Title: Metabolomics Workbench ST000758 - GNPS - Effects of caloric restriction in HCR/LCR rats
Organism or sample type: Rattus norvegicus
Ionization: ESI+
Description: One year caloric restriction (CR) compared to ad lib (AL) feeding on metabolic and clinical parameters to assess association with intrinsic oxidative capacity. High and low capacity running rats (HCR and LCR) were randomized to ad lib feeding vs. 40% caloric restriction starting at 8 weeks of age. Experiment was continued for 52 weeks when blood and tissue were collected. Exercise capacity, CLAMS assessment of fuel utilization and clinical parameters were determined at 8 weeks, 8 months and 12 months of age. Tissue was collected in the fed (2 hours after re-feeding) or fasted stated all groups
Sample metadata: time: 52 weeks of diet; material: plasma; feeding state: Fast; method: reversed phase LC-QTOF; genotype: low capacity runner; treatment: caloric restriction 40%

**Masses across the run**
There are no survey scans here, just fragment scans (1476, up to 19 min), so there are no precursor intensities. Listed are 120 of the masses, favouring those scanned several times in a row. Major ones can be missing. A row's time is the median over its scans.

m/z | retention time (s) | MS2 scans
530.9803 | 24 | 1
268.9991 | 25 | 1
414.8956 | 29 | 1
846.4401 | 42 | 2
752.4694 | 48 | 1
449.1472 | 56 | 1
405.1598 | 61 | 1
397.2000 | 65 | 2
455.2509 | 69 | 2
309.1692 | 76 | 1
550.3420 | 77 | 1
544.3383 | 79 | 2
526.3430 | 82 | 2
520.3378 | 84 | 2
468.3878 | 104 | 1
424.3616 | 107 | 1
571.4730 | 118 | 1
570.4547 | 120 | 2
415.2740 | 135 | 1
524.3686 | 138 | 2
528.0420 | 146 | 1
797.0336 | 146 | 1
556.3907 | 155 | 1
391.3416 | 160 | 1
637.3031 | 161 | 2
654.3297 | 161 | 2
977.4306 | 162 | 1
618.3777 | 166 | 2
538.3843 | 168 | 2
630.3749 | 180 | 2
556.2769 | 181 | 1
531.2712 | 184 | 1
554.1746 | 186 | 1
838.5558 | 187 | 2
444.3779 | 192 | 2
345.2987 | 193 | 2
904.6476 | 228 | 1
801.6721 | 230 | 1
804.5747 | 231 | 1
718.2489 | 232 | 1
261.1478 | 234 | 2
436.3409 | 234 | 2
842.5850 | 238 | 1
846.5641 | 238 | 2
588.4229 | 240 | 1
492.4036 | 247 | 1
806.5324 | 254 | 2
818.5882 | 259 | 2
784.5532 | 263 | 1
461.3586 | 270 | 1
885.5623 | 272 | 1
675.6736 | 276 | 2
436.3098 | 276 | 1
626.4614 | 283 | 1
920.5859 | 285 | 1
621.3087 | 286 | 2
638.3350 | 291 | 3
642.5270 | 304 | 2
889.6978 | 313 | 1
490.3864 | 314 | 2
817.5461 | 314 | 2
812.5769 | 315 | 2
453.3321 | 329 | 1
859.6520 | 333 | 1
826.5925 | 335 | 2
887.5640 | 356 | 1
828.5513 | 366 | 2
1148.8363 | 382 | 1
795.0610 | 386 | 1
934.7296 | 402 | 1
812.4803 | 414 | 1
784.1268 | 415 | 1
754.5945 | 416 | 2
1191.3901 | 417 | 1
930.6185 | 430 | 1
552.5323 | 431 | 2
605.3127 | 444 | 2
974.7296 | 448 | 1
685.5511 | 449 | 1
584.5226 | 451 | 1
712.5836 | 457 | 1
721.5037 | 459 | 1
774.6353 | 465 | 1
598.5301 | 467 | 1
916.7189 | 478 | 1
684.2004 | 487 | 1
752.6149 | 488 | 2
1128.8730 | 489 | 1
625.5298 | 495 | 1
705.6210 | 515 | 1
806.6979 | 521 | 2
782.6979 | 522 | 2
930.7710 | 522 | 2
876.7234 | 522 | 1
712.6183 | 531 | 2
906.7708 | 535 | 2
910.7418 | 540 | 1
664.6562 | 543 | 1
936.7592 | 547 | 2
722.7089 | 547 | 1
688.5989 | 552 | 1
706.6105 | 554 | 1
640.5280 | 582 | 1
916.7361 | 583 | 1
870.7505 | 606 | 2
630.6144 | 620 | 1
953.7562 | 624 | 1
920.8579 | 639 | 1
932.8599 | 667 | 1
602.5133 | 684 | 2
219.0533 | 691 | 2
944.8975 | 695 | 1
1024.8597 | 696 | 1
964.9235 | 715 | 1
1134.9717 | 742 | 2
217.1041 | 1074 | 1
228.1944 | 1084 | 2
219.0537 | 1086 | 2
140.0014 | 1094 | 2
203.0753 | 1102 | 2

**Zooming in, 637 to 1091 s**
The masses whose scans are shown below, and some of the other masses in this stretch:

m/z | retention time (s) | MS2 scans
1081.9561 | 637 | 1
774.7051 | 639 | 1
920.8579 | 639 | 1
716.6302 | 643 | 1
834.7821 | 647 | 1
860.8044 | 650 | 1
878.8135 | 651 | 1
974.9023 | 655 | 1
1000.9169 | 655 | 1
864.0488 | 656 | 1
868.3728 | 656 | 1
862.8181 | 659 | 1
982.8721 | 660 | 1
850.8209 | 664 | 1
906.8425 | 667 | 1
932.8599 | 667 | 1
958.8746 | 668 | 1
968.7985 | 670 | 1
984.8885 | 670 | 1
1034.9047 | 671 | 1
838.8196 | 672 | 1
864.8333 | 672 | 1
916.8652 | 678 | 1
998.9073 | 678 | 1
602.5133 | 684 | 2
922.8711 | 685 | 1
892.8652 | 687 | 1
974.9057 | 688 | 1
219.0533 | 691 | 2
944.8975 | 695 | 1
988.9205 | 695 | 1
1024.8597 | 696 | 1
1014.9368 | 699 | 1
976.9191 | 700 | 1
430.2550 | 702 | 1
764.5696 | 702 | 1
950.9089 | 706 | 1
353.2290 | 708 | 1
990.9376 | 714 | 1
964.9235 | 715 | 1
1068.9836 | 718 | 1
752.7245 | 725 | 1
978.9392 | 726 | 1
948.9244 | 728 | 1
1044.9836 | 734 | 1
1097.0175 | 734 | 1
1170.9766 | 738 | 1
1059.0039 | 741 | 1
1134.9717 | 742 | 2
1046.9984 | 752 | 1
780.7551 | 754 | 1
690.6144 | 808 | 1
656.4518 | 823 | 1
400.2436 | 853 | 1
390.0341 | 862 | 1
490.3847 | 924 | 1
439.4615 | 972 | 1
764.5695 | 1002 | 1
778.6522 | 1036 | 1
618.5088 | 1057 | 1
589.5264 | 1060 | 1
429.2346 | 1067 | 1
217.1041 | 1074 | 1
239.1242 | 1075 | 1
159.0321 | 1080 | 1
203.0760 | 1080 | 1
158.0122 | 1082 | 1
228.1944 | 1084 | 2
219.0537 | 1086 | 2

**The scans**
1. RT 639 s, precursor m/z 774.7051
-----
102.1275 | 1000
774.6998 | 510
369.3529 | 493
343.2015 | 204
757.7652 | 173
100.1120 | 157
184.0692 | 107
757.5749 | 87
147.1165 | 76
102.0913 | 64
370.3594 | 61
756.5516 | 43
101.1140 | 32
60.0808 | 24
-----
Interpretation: Fragments with one fitting formula: 147.1165 C11H15+, 102.1275 C6H16N+, 100.1120 C6H14N+.

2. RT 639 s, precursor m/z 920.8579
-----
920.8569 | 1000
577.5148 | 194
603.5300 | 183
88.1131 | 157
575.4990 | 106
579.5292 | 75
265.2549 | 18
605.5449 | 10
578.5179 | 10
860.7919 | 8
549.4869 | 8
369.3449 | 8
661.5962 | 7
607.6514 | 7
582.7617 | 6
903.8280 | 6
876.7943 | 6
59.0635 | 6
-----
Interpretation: Tentative composition C58H114NO6+.

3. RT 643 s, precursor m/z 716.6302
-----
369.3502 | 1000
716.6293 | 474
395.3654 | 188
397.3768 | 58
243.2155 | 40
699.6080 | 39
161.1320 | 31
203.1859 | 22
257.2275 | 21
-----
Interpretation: CE 22:5, C49H78O2, [M+NH4]+; cholesteryl ester by its class-specific fragments. Double-bond position and branching are not determined.
Fragment ions: 716.6293 = precursor; 395.3654 = C29H47+; 369.3502 = C27H45+

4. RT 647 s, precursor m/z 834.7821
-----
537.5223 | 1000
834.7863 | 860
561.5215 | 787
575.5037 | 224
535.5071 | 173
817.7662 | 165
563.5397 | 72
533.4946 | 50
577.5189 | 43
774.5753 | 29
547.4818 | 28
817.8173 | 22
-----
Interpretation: Ion C53H104NO5+, likely [M+NH4]+ of C53H100O5; structure open. This scan alone may not settle the call. (p = 0.86).
Fragment ions: 834.7863 = precursor; 817.7662 = C53H101O5+ (NH3 lost); 577.5189 = C37H69O4+; 563.5397 = C37H71O3+; 561.5215 = C37H69O3+; 537.5223 = C35H69O3+; 535.5071 = C35H67O3+; 533.4946 = C35H65O3+

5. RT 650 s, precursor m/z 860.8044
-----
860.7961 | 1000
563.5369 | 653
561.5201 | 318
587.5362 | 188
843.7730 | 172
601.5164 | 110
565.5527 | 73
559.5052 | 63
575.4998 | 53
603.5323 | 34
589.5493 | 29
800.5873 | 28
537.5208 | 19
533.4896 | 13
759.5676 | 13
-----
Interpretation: Formula only (level 4): ion C55H106NO5+; adduct uncertain.
Fragment ions: 860.7961 = precursor; 603.5323 = C39H71O4+; 587.5362 = C39H71O3+; 575.4998 = C37H67O4+; 565.5527 = C37H73O3+; 563.5369 = C37H71O3+; 561.5201 = C37H69O3+; 559.5052 = C37H67O3+

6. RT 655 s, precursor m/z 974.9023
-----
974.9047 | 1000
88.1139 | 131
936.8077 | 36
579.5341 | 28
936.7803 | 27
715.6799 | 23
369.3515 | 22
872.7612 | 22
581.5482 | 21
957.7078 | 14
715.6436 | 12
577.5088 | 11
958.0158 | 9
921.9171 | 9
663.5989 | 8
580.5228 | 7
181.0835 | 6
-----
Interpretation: Tentative composition C62H120NO6+. This scan alone may not settle the call.

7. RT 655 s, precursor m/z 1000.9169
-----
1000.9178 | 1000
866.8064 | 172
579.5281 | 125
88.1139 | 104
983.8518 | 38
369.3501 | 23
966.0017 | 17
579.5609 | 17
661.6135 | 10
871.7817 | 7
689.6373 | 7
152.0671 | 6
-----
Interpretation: Tentative composition C64H122NO6+. This scan alone may not settle the call.

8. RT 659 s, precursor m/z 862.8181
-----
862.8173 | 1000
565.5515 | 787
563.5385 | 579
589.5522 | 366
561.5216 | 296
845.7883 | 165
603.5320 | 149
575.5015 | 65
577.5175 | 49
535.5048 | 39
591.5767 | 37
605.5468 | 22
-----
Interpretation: Composition C55H108NO5+; not identified further. (p = 1.00).
Fragment ions: 862.8173 = precursor; 589.5522 = C39H73O3+; 577.5175 = C37H69O4+; 565.5515 = C37H73O3+; 563.5385 = C37H71O3+; 561.5216 = C37H69O3+; 535.5048 = C35H67O3+

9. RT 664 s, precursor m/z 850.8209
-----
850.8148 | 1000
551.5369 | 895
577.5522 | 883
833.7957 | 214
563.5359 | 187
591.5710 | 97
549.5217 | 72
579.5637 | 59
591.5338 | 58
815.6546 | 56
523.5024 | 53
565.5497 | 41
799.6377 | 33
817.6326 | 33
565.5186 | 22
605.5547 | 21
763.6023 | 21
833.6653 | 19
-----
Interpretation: Tentative composition C54H108NO5+.
Fragment ions: 850.8148 = precursor; 833.7957 = C54H105O5+ (NH3 lost); 591.5710 = C39H75O3+; 577.5522 = C38H73O3+; 563.5359 = C37H71O3+; 551.5369 = C36H71O3+; 549.5217 = C36H69O3+

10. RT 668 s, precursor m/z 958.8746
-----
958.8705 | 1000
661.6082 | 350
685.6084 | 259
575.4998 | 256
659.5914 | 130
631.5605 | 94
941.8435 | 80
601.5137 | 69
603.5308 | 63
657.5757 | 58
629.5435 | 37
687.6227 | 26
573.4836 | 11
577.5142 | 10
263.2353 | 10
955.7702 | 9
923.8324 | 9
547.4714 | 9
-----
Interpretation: The ion is best explained as C61H116NO6+.
Fragment ions: 958.8705 = precursor; 685.6084 = C45H81O4+; 661.6082 = C43H81O4+; 603.5308 = C39H71O4+; 575.4998 = C37H67O4+

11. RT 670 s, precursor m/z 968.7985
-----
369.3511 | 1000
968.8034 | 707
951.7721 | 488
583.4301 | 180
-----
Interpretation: Tentative composition C64H106NO5+. (p = 0.56).
Fragment ions: 968.8034 = precursor; 369.3511 = C27H45+

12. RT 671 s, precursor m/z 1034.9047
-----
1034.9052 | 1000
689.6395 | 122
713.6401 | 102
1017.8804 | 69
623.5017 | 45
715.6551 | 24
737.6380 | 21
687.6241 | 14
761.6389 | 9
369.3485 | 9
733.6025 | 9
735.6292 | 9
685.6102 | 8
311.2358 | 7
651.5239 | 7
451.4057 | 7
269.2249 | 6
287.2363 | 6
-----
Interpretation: Tentative composition C67H120NO6+.
Fragment ions: 1034.9052 = precursor; 1017.8804 = C67H117O6+ (NH3 lost); 761.6389 = C51H85O4+; 735.6292 = C49H83O4+; 715.6551 = C47H87O4+; 713.6401 = C47H85O4+; 689.6395 = C45H85O4+; 687.6241 = C45H83O4+; 685.6102 = C45H81O4+; 623.5017 = C41H67O4+; 369.3485 = C27H45+; 311.2358 = C22H31O+; 287.2363 = C20H31O+; 269.2249 = C20H29+

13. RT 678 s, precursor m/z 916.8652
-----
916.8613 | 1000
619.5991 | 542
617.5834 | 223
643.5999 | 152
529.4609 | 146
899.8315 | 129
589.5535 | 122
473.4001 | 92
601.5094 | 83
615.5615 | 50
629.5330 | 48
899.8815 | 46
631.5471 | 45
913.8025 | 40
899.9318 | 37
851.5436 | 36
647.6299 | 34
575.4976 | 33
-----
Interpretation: Ion C59H114NO5+, likely [M+NH4]+ of C59H110O5; structure open. (p = 0.92). Likely class: Glycerolipids.
Fragment ions: 916.8613 = precursor; 647.6299 = C43H83O3+; 643.5999 = C43H79O3+; 619.5991 = C41H79O3+; 617.5834 = C41H77O3+; 589.5535 = C39H73O3+; 473.4001 = C31H53O3+

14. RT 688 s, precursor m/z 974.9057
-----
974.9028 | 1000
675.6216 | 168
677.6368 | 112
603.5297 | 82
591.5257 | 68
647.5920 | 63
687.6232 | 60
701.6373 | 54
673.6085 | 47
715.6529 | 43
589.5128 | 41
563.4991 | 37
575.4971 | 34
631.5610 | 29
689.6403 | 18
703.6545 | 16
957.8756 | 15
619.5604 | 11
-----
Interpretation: Composition C62H120NO6+; not identified further. (p = 1.00).
Fragment ions: 974.9028 = precursor; 715.6529 = C46H85NO4+•; 703.6545 = C46H87O4+; 689.6403 = C45H85O4+; 687.6232 = C45H83O4+; 673.6085 = C44H81O4+; 647.5920 = C42H79O4+; 631.5610 = C41H75O4+; 603.5297 = C39H71O4+; 591.5257 = C37H69NO4+•; 563.4991 = C36H67O4+

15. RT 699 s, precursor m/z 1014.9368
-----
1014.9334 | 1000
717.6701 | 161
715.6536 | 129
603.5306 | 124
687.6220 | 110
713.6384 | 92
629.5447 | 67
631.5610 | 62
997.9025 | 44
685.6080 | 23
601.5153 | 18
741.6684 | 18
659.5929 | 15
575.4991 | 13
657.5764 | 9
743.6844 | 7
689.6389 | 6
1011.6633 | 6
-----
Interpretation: Composition C65H124NO6+; not identified further. (p = 0.99). Likely class: Glycerolipids.
Fragment ions: 1014.9334 = precursor; 741.6684 = C48H87NO4+•; 717.6701 = C47H89O4+; 713.6384 = C47H85O4+; 685.6080 = C45H81O4+; 659.5929 = C43H79O4+; 657.5764 = C43H77O4+; 631.5610 = C41H75O4+; 603.5306 = C39H71O4+; 601.5153 = C39H69O4+; 575.4991 = C37H67O4+

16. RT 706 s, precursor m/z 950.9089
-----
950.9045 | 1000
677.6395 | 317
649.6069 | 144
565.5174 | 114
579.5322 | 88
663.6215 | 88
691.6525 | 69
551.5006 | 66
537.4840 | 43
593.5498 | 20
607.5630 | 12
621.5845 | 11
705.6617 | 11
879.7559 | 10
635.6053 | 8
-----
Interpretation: Composition C60H120NO6+; not identified further. (p = 0.99).
Fragment ions: 950.9045 = precursor; 677.6395 = C44H85O4+; 593.5498 = C38H73O4+; 579.5322 = C37H71O4+; 565.5174 = C36H69O4+; 551.5006 = C35H67O4+; 537.4840 = C34H65O4+

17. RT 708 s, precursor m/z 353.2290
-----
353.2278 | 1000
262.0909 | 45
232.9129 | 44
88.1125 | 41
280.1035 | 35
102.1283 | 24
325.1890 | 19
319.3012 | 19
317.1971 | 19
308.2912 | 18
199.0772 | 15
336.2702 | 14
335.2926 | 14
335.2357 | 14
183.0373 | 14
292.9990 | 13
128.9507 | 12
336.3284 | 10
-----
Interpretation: Fragments with one fitting formula: 102.1283 C6H16N+, 88.1125 C5H14N+.

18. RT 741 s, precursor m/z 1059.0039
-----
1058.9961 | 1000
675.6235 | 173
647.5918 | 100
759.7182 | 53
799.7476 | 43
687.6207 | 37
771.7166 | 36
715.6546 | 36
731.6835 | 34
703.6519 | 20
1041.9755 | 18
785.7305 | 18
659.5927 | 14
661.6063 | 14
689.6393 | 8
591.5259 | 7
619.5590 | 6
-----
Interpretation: Tentative composition C68H132NO6+. (p = 0.52).
Fragment ions: 1058.9961 = precursor; 1041.9755 = C68H129O6+ (NH3 lost); 799.7476 = C53H99O4+; 785.7305 = C51H95NO4+•; 771.7166 = C51H95O4+; 759.7182 = C50H95O4+; 731.6835 = C47H89NO4+•; 715.6546 = C47H87O4+; 703.6519 = C45H85NO4+•; 689.6393 = C45H85O4+; 687.6207 = C44H81NO4+•; 675.6235 = C44H83O4+; 659.5927 = C43H79O4+

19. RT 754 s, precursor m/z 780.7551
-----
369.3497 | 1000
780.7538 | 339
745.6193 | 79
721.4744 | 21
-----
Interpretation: Likely the lipid CE 26:1 (C53H94O2, [M+NH4]+). (p = 0.76).
Fragment ions: 780.7538 = precursor; 369.3497 = C27H45+

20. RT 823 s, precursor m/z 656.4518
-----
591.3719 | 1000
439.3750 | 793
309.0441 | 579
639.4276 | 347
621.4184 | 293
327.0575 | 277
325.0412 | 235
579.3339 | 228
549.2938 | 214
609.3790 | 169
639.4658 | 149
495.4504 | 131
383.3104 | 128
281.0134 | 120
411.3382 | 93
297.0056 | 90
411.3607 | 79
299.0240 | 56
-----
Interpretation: Losses from the precursor: NH3 to 639.4276, H2O + NH3 to 621.4184.

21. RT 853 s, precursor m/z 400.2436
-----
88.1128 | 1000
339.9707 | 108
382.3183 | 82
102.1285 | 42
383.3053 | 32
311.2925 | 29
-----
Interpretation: Fragments with one fitting formula: 88.1128 C5H14N+. Formula candidates: C17H39NO7P+, score 0.23.

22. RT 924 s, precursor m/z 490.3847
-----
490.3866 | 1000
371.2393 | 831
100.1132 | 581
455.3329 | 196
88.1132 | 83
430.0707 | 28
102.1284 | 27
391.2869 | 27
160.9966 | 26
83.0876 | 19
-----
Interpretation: Fragments with one fitting formula: 100.1132 C6H14N+, 88.1132 C5H14N+.

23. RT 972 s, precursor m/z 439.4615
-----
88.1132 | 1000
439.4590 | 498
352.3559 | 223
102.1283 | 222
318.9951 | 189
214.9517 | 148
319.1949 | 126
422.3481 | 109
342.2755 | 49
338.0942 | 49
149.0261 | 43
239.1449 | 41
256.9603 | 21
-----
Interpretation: Fragments with one fitting formula: 102.1283 C6H16N+, 88.1132 C5H14N+. Formula candidates: C28H59N2O+, score 0.37.

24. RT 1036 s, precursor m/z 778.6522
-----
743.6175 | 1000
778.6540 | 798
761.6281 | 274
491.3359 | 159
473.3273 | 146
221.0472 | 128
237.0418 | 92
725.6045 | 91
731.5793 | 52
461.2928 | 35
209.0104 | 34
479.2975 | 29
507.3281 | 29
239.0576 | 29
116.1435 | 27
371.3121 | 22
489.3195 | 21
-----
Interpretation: Losses from the precursor: NH3 to 761.6281, H2O + NH3 to 743.6175.

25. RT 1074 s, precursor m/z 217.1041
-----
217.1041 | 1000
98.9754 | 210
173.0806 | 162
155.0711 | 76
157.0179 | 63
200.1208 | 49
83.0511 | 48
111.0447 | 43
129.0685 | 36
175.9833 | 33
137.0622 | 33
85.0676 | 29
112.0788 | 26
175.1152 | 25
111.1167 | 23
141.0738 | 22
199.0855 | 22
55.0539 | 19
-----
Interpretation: Tentative composition C9H14N4NaO+.

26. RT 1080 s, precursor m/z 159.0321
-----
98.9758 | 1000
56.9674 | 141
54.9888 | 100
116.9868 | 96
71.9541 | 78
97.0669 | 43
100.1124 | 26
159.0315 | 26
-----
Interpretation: Reads as inorganic or metal-containing ion. (p = 0.80)

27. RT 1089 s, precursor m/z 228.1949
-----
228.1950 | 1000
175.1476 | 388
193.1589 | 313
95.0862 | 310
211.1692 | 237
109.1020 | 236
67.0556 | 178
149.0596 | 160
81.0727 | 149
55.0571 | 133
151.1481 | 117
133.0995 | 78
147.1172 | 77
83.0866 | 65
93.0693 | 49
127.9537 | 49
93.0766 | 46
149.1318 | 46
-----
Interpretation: Composition C13H26NO2+; not identified further. (p = 1.00).
Fragment ions: 228.1950 = precursor; 211.1692 = C13H23O2+ (NH3 lost); 193.1589 = C13H21O+ (H2O + NH3 lost); 175.1476 = C13H19+ (2 H2O + NH3 lost); 151.1481 = C11H19+ (C2H7NO2 lost); 149.1318 = C11H17+; 147.1172 = C11H15+; 109.1020 = C8H13+ (C5H13NO2 lost); 95.0862 = C7H11+ (C6H15NO2 lost); 93.0693 = C7H9+; 83.0866 = C6H11+ (C7H15NO2 lost)

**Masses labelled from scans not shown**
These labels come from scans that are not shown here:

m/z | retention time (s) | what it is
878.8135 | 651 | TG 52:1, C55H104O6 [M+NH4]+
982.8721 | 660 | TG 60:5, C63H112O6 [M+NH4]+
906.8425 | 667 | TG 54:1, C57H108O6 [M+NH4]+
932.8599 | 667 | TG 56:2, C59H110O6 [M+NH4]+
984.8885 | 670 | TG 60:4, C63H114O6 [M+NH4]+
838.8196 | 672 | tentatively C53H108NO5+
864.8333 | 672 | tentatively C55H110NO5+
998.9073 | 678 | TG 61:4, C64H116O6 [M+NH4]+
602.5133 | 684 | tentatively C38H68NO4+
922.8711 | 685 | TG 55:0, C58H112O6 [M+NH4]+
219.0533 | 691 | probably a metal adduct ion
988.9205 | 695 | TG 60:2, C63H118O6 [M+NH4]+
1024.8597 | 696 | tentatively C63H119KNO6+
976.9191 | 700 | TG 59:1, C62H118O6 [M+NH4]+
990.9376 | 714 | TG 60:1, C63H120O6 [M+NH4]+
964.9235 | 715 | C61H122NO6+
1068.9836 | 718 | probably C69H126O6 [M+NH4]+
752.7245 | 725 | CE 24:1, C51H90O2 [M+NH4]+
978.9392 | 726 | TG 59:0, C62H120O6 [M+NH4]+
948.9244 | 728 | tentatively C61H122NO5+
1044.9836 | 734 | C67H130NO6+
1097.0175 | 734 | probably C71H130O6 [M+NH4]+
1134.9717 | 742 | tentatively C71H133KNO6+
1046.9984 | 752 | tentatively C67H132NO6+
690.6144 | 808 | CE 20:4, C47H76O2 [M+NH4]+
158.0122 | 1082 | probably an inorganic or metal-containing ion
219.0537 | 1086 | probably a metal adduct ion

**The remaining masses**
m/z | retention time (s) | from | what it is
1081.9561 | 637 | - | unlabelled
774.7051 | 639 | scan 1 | unlabelled
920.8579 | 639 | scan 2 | tentatively C58H114NO6+
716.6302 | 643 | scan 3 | CE 22:5, C49H78O2 [M+NH4]+
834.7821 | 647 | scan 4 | probably C53H100O5 [M+NH4]+
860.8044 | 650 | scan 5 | C55H106NO5+
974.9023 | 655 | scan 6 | tentatively C62H120NO6+
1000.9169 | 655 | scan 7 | tentatively C64H122NO6+
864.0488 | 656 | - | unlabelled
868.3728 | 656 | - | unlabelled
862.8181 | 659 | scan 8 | C55H108NO5+
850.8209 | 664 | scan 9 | tentatively C54H108NO5+
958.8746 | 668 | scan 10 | C61H116NO6+
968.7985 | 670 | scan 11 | tentatively C64H106NO5+
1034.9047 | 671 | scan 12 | tentatively C67H120NO6+
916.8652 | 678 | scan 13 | probably C59H110O5 [M+NH4]+
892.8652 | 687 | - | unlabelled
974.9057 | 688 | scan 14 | C62H120NO6+
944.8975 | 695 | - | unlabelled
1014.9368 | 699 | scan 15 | C65H124NO6+
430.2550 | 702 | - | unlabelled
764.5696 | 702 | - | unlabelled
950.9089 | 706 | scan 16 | C60H120NO6+
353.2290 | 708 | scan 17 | unlabelled
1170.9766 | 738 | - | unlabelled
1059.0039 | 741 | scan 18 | tentatively C68H132NO6+
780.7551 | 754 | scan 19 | likely CE 26:1, C53H94O2 [M+NH4]+
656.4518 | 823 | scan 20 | unlabelled
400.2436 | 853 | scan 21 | unlabelled
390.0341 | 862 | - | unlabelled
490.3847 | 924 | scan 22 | unlabelled
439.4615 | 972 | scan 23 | unlabelled
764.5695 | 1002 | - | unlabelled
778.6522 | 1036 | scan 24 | unlabelled
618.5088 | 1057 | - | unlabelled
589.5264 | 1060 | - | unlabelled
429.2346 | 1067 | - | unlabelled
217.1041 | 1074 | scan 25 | tentatively C9H14N4NaO+
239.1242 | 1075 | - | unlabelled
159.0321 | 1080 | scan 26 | probably an inorganic or metal-containing ion
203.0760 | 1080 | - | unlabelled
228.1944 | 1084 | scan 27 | C13H26NO2+